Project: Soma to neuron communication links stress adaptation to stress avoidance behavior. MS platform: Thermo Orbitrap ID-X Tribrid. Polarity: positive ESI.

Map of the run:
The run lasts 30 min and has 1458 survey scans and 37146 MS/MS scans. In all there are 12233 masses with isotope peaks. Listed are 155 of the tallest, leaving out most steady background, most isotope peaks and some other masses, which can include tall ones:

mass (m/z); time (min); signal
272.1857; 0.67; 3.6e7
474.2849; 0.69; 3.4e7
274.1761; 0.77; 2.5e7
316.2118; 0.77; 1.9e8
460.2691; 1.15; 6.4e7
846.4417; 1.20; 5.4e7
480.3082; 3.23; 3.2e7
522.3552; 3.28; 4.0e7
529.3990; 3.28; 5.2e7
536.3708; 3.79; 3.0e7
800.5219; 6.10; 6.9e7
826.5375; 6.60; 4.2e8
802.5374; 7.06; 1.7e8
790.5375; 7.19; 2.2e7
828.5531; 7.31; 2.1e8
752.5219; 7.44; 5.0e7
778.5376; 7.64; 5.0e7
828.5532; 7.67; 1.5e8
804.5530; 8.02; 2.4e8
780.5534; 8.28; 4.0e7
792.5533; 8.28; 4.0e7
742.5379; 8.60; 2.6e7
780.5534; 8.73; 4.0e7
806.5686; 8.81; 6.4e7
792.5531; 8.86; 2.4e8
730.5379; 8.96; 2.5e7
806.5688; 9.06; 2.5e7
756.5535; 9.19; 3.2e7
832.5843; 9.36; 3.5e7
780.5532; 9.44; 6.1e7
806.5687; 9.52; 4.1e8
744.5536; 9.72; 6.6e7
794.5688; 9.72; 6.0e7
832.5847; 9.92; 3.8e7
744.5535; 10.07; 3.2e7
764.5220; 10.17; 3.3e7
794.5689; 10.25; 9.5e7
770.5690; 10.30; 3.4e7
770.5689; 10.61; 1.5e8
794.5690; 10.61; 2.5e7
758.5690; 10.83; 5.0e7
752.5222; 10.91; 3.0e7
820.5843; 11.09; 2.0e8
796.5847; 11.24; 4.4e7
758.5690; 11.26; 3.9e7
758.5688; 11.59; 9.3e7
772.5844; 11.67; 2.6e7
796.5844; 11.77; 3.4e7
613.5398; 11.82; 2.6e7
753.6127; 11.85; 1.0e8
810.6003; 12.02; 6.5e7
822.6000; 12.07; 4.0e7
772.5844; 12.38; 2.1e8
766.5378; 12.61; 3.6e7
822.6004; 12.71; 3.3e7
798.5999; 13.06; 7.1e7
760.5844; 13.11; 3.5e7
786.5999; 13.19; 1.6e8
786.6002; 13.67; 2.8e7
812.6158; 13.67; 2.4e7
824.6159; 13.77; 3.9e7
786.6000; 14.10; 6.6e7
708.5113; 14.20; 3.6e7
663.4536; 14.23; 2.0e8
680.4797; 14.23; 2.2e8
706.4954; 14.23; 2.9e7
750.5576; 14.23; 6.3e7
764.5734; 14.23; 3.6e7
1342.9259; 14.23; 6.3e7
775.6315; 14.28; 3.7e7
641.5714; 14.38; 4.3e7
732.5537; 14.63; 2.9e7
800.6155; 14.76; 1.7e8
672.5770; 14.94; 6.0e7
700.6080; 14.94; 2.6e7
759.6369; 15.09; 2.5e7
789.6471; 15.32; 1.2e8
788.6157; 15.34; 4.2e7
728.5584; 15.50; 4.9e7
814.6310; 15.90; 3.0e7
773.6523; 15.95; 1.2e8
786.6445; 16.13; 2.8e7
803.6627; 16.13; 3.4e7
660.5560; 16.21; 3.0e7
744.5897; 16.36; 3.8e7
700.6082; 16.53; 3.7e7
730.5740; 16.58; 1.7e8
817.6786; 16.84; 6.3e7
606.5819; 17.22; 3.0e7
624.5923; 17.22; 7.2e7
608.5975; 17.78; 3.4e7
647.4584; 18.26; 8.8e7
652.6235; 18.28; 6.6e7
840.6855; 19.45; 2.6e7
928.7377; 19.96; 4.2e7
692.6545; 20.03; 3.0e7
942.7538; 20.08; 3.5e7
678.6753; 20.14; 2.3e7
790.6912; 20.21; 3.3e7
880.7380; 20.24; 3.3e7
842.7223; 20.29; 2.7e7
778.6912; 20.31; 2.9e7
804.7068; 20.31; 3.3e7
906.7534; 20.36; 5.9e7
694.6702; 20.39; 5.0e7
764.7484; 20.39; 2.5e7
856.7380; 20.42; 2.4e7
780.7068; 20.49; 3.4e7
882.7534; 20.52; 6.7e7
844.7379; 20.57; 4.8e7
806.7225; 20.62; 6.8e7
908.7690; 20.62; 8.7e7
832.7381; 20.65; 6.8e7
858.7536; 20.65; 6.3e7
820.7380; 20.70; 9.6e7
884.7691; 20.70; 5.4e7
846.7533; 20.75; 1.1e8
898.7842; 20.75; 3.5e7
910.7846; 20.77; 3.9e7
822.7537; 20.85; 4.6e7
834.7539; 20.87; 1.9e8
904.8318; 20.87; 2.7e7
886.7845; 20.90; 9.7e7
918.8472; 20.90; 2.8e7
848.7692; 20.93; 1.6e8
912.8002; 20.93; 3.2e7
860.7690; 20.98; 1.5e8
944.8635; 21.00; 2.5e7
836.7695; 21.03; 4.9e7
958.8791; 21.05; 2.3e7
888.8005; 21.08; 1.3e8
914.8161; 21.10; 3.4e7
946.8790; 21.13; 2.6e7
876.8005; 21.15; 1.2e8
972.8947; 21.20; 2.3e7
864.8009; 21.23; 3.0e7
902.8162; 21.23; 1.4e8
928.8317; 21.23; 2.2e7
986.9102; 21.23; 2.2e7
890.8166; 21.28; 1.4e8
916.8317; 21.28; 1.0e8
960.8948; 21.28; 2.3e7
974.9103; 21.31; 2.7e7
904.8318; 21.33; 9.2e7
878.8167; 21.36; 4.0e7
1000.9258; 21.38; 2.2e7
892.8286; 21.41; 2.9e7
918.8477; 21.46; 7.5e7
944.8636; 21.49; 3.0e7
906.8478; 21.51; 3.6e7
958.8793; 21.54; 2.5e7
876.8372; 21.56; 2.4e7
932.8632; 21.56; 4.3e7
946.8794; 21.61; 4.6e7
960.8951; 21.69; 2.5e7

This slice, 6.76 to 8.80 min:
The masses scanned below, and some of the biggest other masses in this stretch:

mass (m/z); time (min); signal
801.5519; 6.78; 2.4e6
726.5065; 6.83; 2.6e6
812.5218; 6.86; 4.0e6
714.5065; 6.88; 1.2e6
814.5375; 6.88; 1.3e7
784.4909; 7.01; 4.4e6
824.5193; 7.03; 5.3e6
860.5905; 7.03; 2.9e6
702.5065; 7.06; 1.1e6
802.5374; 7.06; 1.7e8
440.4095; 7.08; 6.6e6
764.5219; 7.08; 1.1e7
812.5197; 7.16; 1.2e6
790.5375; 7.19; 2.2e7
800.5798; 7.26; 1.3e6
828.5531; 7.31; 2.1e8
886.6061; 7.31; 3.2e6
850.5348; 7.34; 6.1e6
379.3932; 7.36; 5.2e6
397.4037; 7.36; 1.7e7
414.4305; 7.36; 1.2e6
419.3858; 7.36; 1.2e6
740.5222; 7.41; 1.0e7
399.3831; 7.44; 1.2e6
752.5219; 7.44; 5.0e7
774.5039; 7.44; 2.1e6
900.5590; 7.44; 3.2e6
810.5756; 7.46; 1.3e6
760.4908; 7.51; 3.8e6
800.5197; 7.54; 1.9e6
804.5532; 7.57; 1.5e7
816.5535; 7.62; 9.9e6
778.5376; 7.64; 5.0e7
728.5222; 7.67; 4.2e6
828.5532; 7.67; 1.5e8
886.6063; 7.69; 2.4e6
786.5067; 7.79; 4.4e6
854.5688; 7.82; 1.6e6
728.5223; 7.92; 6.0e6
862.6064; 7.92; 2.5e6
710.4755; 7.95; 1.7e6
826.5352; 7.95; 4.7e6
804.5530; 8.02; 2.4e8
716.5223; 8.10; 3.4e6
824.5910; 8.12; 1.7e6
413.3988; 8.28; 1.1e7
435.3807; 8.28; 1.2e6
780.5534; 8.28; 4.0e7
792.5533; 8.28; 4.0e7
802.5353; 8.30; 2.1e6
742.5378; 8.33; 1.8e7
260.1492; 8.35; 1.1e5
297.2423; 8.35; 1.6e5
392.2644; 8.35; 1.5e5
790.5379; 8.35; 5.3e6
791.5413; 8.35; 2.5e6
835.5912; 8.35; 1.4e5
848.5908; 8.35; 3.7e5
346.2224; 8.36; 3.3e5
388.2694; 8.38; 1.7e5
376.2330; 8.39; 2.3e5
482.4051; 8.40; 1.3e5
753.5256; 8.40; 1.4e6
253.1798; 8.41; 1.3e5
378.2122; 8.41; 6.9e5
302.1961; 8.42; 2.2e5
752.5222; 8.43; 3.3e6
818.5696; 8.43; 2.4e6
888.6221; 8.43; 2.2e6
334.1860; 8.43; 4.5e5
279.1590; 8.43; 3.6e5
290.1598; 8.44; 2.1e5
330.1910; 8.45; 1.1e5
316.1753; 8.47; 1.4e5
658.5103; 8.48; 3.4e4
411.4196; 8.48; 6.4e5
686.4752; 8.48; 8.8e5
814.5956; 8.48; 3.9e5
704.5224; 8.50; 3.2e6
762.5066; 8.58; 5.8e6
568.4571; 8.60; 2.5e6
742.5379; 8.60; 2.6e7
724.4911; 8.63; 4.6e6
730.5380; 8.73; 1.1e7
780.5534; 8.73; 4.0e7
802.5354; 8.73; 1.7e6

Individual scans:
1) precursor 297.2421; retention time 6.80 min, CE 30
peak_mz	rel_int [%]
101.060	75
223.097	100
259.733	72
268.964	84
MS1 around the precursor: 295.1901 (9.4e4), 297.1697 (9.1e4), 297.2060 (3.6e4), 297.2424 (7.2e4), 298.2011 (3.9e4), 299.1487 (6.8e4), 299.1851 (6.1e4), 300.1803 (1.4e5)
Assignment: The ion is C18H33O3+. A better scan would help confirm this. Some main peaks are unassigned, so the spectrum may be mixed. The spectrum may be mixed.

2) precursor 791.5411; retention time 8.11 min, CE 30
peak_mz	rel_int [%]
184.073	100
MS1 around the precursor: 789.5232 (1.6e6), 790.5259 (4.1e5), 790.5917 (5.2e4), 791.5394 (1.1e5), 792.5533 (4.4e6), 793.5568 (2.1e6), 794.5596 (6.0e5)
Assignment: Tentatively CCC=CCC=CCC=CCCCCCCCC(=O)OCC(COP(=O)(O)OCCN(C)C)OC(=O)CCCC=CCC=CCC=CCC=CCCCCC or a related isomer (C45H76NO8P, [M+H]+). Estimated probability 0.52. Likely class: Glycerophospholipids. What was isolated is the M+1 isotope of that ion.

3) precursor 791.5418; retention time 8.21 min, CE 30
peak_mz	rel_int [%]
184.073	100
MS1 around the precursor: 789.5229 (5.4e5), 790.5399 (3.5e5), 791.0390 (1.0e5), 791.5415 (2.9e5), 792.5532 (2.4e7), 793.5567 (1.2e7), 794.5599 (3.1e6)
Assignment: Tentatively CCC=CCC=CCC=CCCCCCCCC(=O)OCC(COP(=O)(O)OCCN(C)C)OC(=O)CCCC=CCC=CCC=CCC=CCCCCC or a related isomer (C45H76NO8P, [M+H]+). Estimated probability 0.52. Likely class: Glycerophospholipids. What was isolated is the M+1 isotope of that ion.

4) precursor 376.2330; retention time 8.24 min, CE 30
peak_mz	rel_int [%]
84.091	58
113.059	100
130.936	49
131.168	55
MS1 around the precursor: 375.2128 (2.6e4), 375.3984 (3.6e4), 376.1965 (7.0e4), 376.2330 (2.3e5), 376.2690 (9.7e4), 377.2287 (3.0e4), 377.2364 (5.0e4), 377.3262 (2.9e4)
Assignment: Best ion formula, uncertain: C18H34NO7+. A better scan would help confirm this. Some main peaks are unassigned, so the spectrum may be mixed.

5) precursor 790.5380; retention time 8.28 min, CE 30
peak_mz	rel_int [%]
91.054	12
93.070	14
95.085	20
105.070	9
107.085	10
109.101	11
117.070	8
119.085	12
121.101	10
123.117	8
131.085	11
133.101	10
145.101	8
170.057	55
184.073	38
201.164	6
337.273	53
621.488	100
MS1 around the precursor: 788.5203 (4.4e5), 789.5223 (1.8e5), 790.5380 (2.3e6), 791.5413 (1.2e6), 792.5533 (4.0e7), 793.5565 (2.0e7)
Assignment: Ion C45H77NO8P+, likely [M+H]+ of C45H76NO8P; structure open. Estimated probability 1.00. Likely class: Glycerophospholipids.
Possible structures for C45H76NO8P [M+H]+ (probability):
CCC=CCC=CCC=CCC=CCC=CCCCC(=O)OC(COC(=O)CCCCCCCC=CCC=CCCCCC)COP(=O)(O)OCCN(C)C: 22%
CCC=CCC=CCC=CCC=CCC=CCCCC(=O)OCC(COP(=O)(O)OCCN(C)C)OC(=O)CCCCCCCC=CCC=CCCCCC: 17%
other: 61%
Peak assignments:
91.054: C7H7+
93.070: C7H9+
95.085: C7H11+
105.070: C8H9+
107.085: C8H11+
109.101: C8H13+
117.070: C9H9+
119.085: C9H11+
121.101: C9H13+
123.117: C9H15+
131.085: C10H11+
133.101: C10H13+
145.101: C11H13+
170.057: C4H13NO4P+
184.073: C5H15NO4P+
201.164: C15H21+
337.273: C21H37O3+
621.488: C41H65O4+ loss of C4H12NO4P

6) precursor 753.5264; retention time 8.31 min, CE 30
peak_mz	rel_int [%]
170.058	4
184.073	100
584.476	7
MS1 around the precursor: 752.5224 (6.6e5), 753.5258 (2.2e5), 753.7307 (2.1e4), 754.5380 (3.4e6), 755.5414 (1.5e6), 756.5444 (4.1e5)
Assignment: Tentatively PE-NMe2(15:0/20:5(5Z,8Z,11Z,14Z,17Z)), CCC=CCC=CCC=CCC=CCC=CCCCC(=O)OC(COC(=O)CCCCCCCCCCCCCC)COP(=O)(O)OCCN(C)C or a related isomer (C42H74NO8P, [M+H]+). Estimated probability 0.52. Likely class: Glycerophospholipids. What was isolated is the M+1 isotope of that ion.

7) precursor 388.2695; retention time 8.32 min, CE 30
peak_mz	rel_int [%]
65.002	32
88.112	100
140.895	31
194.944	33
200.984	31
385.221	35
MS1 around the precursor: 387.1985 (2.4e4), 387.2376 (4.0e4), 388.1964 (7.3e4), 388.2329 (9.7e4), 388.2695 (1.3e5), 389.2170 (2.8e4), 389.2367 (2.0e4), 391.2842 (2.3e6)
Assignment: Best ion formula, uncertain: C20H38NO6+. A better scan would help confirm this. Estimated probability 0.73. The spectrum may be mixed.
Peak assignments:
65.002: C4HO+
88.112: C5H14N+

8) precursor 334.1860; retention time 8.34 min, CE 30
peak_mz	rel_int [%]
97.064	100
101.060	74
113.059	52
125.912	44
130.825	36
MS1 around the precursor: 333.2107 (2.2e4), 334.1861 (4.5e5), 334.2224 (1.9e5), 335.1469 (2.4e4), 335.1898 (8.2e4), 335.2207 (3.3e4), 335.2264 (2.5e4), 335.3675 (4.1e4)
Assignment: The ion is C15H28NO7+. A better scan would help confirm this. Estimated probability 0.91.
Peak assignments:
97.064: C6H9O+
101.060: C5H9O2+
113.059: C6H9O2+

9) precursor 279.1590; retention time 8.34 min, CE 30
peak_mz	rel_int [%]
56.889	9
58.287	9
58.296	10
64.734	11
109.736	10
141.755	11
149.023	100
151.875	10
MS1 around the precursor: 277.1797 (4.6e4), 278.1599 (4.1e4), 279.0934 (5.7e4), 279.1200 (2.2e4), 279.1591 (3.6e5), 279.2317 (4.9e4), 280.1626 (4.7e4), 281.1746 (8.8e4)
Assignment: Best ion formula, uncertain: C16H23O4+. Estimated probability 0.89. Likely class: Benzene and substituted derivatives.
Possible structures for C16H22O4 [M+H]+ (probability):
Dibutyl phthalate, CCCCOC(=O)c1ccccc1C(=O)OCCCC: 26%
Octyl hydrogen phthalate, CCCCCCCCOC(=O)c1ccccc1C(=O)O: 4%
Diisobutyl phthalate, CC(C)COC(=O)c1ccccc1C(=O)OCC(C)C: 4%
other: 66%
Peak assignments:
149.023: C8H5O3+ loss of C8H18O

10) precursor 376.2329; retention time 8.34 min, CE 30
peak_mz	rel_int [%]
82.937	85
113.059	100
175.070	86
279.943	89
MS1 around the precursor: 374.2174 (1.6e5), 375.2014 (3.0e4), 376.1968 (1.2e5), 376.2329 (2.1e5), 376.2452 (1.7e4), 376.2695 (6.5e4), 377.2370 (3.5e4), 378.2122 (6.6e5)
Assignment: Best ion formula, uncertain: C18H34NO7+. A better scan would help confirm this.

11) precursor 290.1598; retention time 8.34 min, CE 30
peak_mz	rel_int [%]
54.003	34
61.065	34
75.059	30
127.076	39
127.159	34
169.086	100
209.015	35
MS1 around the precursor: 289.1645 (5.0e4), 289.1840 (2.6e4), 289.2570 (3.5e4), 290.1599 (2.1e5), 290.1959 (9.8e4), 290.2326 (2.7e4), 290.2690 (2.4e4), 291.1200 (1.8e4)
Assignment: Ion C13H24NO6+, likely [M+NH4]+ of C13H20O6; structure open. A better scan would help confirm this. Estimated probability 0.88.
Peak assignments:
61.065: C3H9O+
127.076: C7H11O2+ loss of C6H13NO4
169.086: C9H13O3+ loss of C4H11NO3

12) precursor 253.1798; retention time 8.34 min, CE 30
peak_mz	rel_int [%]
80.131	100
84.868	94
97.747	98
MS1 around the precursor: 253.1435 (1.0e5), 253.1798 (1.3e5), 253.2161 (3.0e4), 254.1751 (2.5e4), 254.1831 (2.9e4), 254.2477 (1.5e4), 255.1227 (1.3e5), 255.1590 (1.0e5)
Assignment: Best ion formula, uncertain: C15H25O3+. A better scan would help confirm this. Some main peaks are unassigned, so the spectrum may be mixed. The spectrum may be mixed.

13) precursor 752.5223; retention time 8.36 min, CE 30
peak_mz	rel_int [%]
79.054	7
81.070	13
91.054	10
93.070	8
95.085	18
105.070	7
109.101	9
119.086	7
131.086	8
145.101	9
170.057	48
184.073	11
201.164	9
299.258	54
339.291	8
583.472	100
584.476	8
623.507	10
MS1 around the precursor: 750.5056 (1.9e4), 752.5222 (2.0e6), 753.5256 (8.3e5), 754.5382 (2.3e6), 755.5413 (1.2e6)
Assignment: Ion C42H75NO8P+, likely [M+H]+ of C42H74NO8P; structure open. Estimated probability 1.00. Likely class: Glycerophospholipids.
Possible structures for C42H74NO8P [M+H]+ (probability):
PE-NMe2(20:5(5Z,8Z,11Z,14Z,17Z)/15:0), CCC=CCC=CCC=CCC=CCC=CCCCC(=O)OCC(COP(=O)(O)OCCN(C)C)OC(=O)CCCCCCCCCCCCCC: 14%
PE-NMe2(15:0/20:5(5Z,8Z,11Z,14Z,17Z)), CCC=CCC=CCC=CCC=CCC=CCCCC(=O)OC(COC(=O)CCCCCCCCCCCCCC)COP(=O)(O)OCCN(C)C: 11%
other: 75%
Peak assignments:
79.054: C6H7+
81.070: C6H9+
91.054: C7H7+
93.070: C7H9+
95.085: C7H11+
105.070: C8H9+
109.101: C8H13+
119.086: C9H11+
131.086: C10H11+
145.101: C11H13+
170.057: C4H13NO4P+
184.073: C5H15NO4P+
201.164: C15H21+
299.258: C18H35O3+
583.472: C38H63O4+ loss of C4H12NO4P

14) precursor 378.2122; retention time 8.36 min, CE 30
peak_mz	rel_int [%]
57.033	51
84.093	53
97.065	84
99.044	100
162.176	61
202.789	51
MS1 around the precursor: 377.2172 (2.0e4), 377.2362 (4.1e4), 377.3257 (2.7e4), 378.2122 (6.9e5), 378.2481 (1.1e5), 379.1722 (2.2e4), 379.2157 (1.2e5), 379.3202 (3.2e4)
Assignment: The ion is C17H32NO8+. A better scan would help confirm this. Estimated probability 0.90.
Peak assignments:
57.033: C3H5O+
97.065: C6H9O+
99.044: C5H7O2+

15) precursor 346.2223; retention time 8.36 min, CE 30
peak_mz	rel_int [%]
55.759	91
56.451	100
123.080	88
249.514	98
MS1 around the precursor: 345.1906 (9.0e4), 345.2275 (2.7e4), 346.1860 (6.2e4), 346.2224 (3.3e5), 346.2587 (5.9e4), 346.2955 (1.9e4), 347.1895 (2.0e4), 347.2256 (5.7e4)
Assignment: The ion is C17H32NO6+. A better scan would help confirm this. Some main peaks are unassigned, so the spectrum may be mixed.

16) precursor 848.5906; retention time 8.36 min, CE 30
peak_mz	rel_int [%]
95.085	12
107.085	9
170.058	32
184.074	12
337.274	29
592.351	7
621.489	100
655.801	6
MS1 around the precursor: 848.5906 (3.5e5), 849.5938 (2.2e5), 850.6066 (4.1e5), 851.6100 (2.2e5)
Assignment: Low-mass fragments fit 107.085 C8H11+, 95.085 C7H11+.

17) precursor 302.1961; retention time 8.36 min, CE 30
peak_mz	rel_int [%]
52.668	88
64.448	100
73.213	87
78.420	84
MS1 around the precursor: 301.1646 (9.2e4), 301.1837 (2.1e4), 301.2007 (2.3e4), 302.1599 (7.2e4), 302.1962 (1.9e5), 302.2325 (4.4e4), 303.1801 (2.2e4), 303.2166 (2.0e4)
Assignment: Best ion formula, uncertain: C15H28NO5+. A better scan would help confirm this. Some main peaks are unassigned, so the spectrum may be mixed.

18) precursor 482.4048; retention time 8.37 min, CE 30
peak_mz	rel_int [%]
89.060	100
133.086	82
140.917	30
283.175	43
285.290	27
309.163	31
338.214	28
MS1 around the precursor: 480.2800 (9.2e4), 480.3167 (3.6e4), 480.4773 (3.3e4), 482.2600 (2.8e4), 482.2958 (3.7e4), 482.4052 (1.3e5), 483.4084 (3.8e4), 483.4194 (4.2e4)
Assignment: Ion C25H56NO7+, likely [M+NH4]+ of C25H52O7; structure open. Estimated probability 0.94. Likely class: Organooxygen compounds.
Peak assignments:
283.175: C12H27O7+ loss of C13H29N

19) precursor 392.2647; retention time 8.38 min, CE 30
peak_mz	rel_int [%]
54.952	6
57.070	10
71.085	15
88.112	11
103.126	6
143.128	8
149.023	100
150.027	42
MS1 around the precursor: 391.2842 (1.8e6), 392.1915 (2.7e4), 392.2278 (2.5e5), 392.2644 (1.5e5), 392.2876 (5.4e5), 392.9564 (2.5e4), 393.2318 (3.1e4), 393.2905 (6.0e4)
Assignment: Low-mass fragments fit 88.112 C5H14N+, 71.085 C5H11+, 57.070 C4H9+. The spectrum may be mixed.

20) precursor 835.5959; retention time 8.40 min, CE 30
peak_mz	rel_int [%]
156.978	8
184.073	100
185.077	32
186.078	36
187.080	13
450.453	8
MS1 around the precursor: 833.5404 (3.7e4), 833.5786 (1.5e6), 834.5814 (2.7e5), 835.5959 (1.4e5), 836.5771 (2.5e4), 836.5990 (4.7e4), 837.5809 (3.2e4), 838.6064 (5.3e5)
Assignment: Best ion formula, uncertain: C47H84N2O8P+. Another ion of the same compound would help confirm this. Estimated probability 0.83.
Peak assignments:
184.073: C5H15NO4P+
186.078: C11H10N2O+•

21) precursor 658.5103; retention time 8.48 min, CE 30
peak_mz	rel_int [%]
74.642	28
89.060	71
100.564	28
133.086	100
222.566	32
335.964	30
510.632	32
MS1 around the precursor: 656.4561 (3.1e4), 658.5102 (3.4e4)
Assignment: Ion C33H72NO11+, likely [M+NH4]+ of C33H68O11; structure open. Estimated probability 0.72.
Possible structures for C33H68O11 [M+NH4]+ (probability):
C13-Alcohol-10-ethoxylate, CCCCCCCCCCCCCOCCOCCOCCOCCOCCOCCOCCOCCOCCOCCO: 18%
other: 82%
Peak assignments:
89.060: C4H9O2+
133.086: C6H13O3+

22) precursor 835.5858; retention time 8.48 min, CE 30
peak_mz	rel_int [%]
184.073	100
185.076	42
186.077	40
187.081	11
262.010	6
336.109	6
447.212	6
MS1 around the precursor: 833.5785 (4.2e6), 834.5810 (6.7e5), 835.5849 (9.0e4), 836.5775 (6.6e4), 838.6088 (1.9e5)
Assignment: A weak lead: PC 36:2;O3, C44H84NO11P, [M+H]+. What was isolated is the M+1 isotope of that ion. Estimated probability 0.52.

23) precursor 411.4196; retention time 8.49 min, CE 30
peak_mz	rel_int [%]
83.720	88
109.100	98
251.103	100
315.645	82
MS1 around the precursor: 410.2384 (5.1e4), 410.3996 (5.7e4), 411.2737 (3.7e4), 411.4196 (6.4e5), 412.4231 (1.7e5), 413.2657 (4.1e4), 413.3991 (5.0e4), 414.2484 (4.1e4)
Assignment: The ion is C27H55O2+. A better scan would help confirm this. Some main peaks are unassigned, so the spectrum may be mixed.

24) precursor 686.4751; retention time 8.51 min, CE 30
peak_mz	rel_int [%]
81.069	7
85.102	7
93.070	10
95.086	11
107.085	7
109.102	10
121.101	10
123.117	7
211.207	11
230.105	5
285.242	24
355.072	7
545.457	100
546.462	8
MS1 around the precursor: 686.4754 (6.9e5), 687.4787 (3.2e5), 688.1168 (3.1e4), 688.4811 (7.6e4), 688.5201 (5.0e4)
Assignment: PE 32:3, C37H68NO8P, [M+H]+; phosphatidylethanolamine by its class-specific fragments.
Peak assignments:
81.069: C6H9+
85.102: C6H13+
93.070: C7H9+
95.086: C7H11+
107.085: C8H11+
109.102: C8H13+
121.101: C9H13+
123.117: C9H15+
285.242: C17H33O3+

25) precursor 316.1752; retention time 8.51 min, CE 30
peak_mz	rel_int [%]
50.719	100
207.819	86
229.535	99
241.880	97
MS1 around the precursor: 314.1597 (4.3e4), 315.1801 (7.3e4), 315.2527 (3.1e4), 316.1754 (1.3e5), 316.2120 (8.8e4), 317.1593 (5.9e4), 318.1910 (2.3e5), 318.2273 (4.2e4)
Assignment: Best ion formula, uncertain: C15H26NO6+. A better scan would help confirm this. Some main peaks are unassigned, so the spectrum may be mixed.

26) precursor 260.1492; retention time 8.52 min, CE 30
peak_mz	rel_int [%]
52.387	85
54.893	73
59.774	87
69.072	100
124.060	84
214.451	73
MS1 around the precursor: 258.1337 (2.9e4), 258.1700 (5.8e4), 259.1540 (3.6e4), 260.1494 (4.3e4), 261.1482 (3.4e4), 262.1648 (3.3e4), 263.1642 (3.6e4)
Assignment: Best ion formula, uncertain: C12H22NO5+. A better scan would help confirm this. Some main peaks are unassigned, so the spectrum may be mixed.

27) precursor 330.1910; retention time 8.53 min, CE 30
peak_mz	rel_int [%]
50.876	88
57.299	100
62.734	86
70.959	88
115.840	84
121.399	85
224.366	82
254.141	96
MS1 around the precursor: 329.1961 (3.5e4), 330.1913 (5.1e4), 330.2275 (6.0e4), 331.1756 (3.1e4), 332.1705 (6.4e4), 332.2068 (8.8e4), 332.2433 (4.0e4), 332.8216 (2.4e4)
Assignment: Best ion formula, uncertain: C16H28NO6+. A better scan would help confirm this. Some main peaks are unassigned, so the spectrum may be mixed. The spectrum may be mixed.

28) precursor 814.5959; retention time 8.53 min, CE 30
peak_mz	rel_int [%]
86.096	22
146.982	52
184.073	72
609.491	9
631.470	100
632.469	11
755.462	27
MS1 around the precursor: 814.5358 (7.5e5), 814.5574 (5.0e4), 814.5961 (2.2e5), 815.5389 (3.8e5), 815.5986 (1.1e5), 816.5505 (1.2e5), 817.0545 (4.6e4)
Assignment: Best ion formula, uncertain: C45H85NO9P+. Estimated probability 0.64. The spectrum may be mixed.
Peak assignments:
86.096: C5H12N+
184.073: C5H15NO4P+
631.470: C35H68O7P+ loss of C10H17NO2

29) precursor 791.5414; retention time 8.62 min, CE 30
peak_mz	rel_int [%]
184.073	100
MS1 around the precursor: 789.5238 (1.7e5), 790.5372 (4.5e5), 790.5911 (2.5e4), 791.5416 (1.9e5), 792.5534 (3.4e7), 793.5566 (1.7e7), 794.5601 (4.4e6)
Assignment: Tentatively CCC=CCC=CCC=CCCCCCCCC(=O)OC(COC(=O)CCCC=CCC=CCC=CCC=CCCCCC)COP(=O)(O)OCCN(C)C or a related isomer (C45H76NO8P, [M+H]+). Estimated probability 0.52. Likely class: Glycerophospholipids. What was isolated is the M+1 isotope of that ion.

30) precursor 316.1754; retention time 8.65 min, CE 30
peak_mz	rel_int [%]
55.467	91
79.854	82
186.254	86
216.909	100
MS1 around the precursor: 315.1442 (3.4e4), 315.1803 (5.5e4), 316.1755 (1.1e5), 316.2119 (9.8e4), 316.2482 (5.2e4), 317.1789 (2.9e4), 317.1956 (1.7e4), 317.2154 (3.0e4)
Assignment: The ion is C15H26NO6+. A better scan would help confirm this. Some main peaks are unassigned, so the spectrum may be mixed. The spectrum may be mixed.

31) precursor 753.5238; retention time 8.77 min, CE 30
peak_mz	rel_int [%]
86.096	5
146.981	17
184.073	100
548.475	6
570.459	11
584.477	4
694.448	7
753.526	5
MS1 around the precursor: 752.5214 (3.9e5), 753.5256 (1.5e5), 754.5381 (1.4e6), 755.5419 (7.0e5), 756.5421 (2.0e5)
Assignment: The ion is C40H76NNaO8P+. Estimated probability 0.93. Likely class: Glycerophospholipids. What was isolated is the M+1 isotope of that ion.

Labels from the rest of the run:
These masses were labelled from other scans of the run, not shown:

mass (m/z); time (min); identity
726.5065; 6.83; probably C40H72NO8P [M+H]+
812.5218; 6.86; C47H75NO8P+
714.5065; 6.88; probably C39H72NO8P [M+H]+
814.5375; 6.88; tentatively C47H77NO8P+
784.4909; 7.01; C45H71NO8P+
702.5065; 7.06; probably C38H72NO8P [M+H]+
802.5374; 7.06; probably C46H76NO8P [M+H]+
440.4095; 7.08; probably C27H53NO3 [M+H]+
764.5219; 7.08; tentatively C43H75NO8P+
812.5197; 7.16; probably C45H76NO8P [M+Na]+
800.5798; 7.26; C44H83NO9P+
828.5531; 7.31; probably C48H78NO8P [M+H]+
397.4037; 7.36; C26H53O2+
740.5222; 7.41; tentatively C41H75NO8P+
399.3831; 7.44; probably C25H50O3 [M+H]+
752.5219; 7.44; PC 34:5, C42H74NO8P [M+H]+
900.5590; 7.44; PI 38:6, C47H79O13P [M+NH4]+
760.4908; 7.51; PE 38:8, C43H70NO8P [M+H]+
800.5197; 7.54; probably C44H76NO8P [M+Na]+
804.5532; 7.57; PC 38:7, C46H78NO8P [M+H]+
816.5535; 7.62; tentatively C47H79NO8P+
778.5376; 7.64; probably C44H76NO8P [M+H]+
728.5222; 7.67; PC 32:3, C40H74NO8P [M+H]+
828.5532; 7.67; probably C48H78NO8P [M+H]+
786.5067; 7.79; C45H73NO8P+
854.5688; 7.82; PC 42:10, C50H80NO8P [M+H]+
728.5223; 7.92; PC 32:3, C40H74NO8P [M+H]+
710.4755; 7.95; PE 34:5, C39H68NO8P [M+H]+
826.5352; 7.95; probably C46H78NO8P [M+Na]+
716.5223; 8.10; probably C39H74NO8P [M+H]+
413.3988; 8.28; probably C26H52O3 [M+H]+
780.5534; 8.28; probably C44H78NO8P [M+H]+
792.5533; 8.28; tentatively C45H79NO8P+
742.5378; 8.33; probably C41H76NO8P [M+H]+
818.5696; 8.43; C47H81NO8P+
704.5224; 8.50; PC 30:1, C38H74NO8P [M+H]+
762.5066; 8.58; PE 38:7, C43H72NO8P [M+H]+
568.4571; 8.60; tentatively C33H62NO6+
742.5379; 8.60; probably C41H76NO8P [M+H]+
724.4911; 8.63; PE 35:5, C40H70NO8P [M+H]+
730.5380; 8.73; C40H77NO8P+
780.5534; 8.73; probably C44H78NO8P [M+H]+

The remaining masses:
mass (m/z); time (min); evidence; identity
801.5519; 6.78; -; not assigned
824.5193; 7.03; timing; probably [M+Na]+ of the molecule that gives 802.5374 (C46H76NO8P)
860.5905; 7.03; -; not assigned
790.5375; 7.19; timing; probably [M+H]+ of the molecule that gives 812.5197 (C45H76NO8P)
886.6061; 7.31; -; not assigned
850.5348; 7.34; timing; probably [M+Na]+ of the molecule that gives 828.5531 (C48H78NO8P)
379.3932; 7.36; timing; probably [M+H-H2O]+ of the molecule that gives 397.4037 (C26H52O2)
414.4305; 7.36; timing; probably [M+NH4]+ of the molecule that gives 397.4037 (C26H52O2)
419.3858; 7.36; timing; probably [M+Na]+ of the molecule that gives 397.4037 (C26H52O2)
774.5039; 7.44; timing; probably [M+Na]+ of the molecule that gives 752.5219 (PC 34:5)
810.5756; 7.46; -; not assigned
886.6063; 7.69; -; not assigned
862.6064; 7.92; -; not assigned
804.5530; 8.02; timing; probably [M+H]+ of the molecule that gives 826.5352 (C46H78NO8P)
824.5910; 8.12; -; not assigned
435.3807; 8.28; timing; probably [M+Na]+ of the molecule that gives 413.3988 (C26H52O3)
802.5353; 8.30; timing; probably [M+Na]+ of the molecule that gives 780.5534 (C44H78NO8P)
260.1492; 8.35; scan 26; tentatively C12H22NO5+ (the spectrum may be mixed)
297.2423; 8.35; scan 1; probably C18H33O3+ (the spectrum may be mixed)
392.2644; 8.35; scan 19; not assigned
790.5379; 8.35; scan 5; probably C45H76NO8P [M+H]+
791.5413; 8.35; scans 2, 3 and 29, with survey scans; probably an isotope peak of 790.5379
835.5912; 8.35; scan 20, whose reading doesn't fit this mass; not assigned
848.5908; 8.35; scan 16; not assigned
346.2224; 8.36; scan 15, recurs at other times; probably C17H32NO6+ (the spectrum may be mixed) (perhaps background, or a peak's tail)
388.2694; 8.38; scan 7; tentatively C20H38NO6+ (the spectrum may be mixed)
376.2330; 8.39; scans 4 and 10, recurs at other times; tentatively C18H34NO7+ (the spectrum may be mixed) (perhaps background, or a peak's tail)
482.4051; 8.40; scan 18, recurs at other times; probably C25H52O7 [M+NH4]+ (perhaps background, or a peak's tail)
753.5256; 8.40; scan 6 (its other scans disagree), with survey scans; probably an isotope peak of 752.5222
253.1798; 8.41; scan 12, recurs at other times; tentatively C15H25O3+ (the spectrum may be mixed) (perhaps background, or a peak's tail)
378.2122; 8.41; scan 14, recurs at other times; probably C17H32NO8+ (perhaps background, or a peak's tail)
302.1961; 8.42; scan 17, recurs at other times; tentatively C15H28NO5+ (the spectrum may be mixed) (perhaps background, or a peak's tail)
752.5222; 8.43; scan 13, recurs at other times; probably C42H74NO8P [M+H]+ (perhaps background, or a peak's tail)
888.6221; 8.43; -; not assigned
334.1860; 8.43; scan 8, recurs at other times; probably C15H28NO7+ (perhaps background, or a peak's tail)
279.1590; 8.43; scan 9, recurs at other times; tentatively C16H23O4+ (perhaps background, or a peak's tail)
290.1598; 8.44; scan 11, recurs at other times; probably C13H20O6 [M+NH4]+ (perhaps background, or a peak's tail)
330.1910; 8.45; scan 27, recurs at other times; tentatively C16H28NO6+ (the spectrum may be mixed) (perhaps background, or a peak's tail)
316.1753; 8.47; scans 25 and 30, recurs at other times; tentatively C15H26NO6+ (the spectrum may be mixed) (perhaps background, or a peak's tail)
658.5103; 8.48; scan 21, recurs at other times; probably C33H68O11 [M+NH4]+ (perhaps background, or a peak's tail)
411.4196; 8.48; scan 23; probably C27H55O2+ (the spectrum may be mixed)
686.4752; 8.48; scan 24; PE 32:3, C37H68NO8P [M+H]+
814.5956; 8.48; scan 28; tentatively C45H85NO9P+ (the spectrum may be mixed)
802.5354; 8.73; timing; probably [M+Na]+ of the molecule that gives 780.5534 (C44H78NO8P)

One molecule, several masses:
- At 7.06 min, 2 masses probably come from one molecule, C46H76NO8P: 802.5374 [M+H]+ and 824.5193 [M+Na]+.
- At 7.16 min, 2 masses probably come from one molecule, C45H76NO8P: 812.5197 [M+Na]+ and 790.5375 [M+H]+.
- At 7.31 min, 2 masses probably come from one molecule, C48H78NO8P: 828.5531 [M+H]+ and 850.5348 [M+Na]+.
- At 7.36 min, 4 masses probably come from one molecule, C26H52O2: 397.4037 [M+H]+, 419.3858 [M+Na]+, 414.4305 [M+NH4]+ and 379.3932 [M+H-H2O]+.
- At 7.44 min, 2 masses probably come from one molecule, PC 34:5 (C42H74NO8P): 752.5219 [M+H]+ and 774.5039 [M+Na]+.
- At 7.95 min, 2 masses probably come from one molecule, C46H78NO8P: 826.5352 [M+Na]+ and 804.5530 [M+H]+.
- At 8.28 min, 2 masses probably come from one molecule, C44H78NO8P: 780.5534 [M+H]+ and 802.5353 [M+Na]+.
- At 8.28 min, 2 masses probably come from one molecule, C26H52O3: 413.3988 [M+H]+ and 435.3807 [M+Na]+.
- At 8.73 min, 2 masses probably come from one molecule, C44H78NO8P: 780.5534 [M+H]+ and 802.5354 [M+Na]+.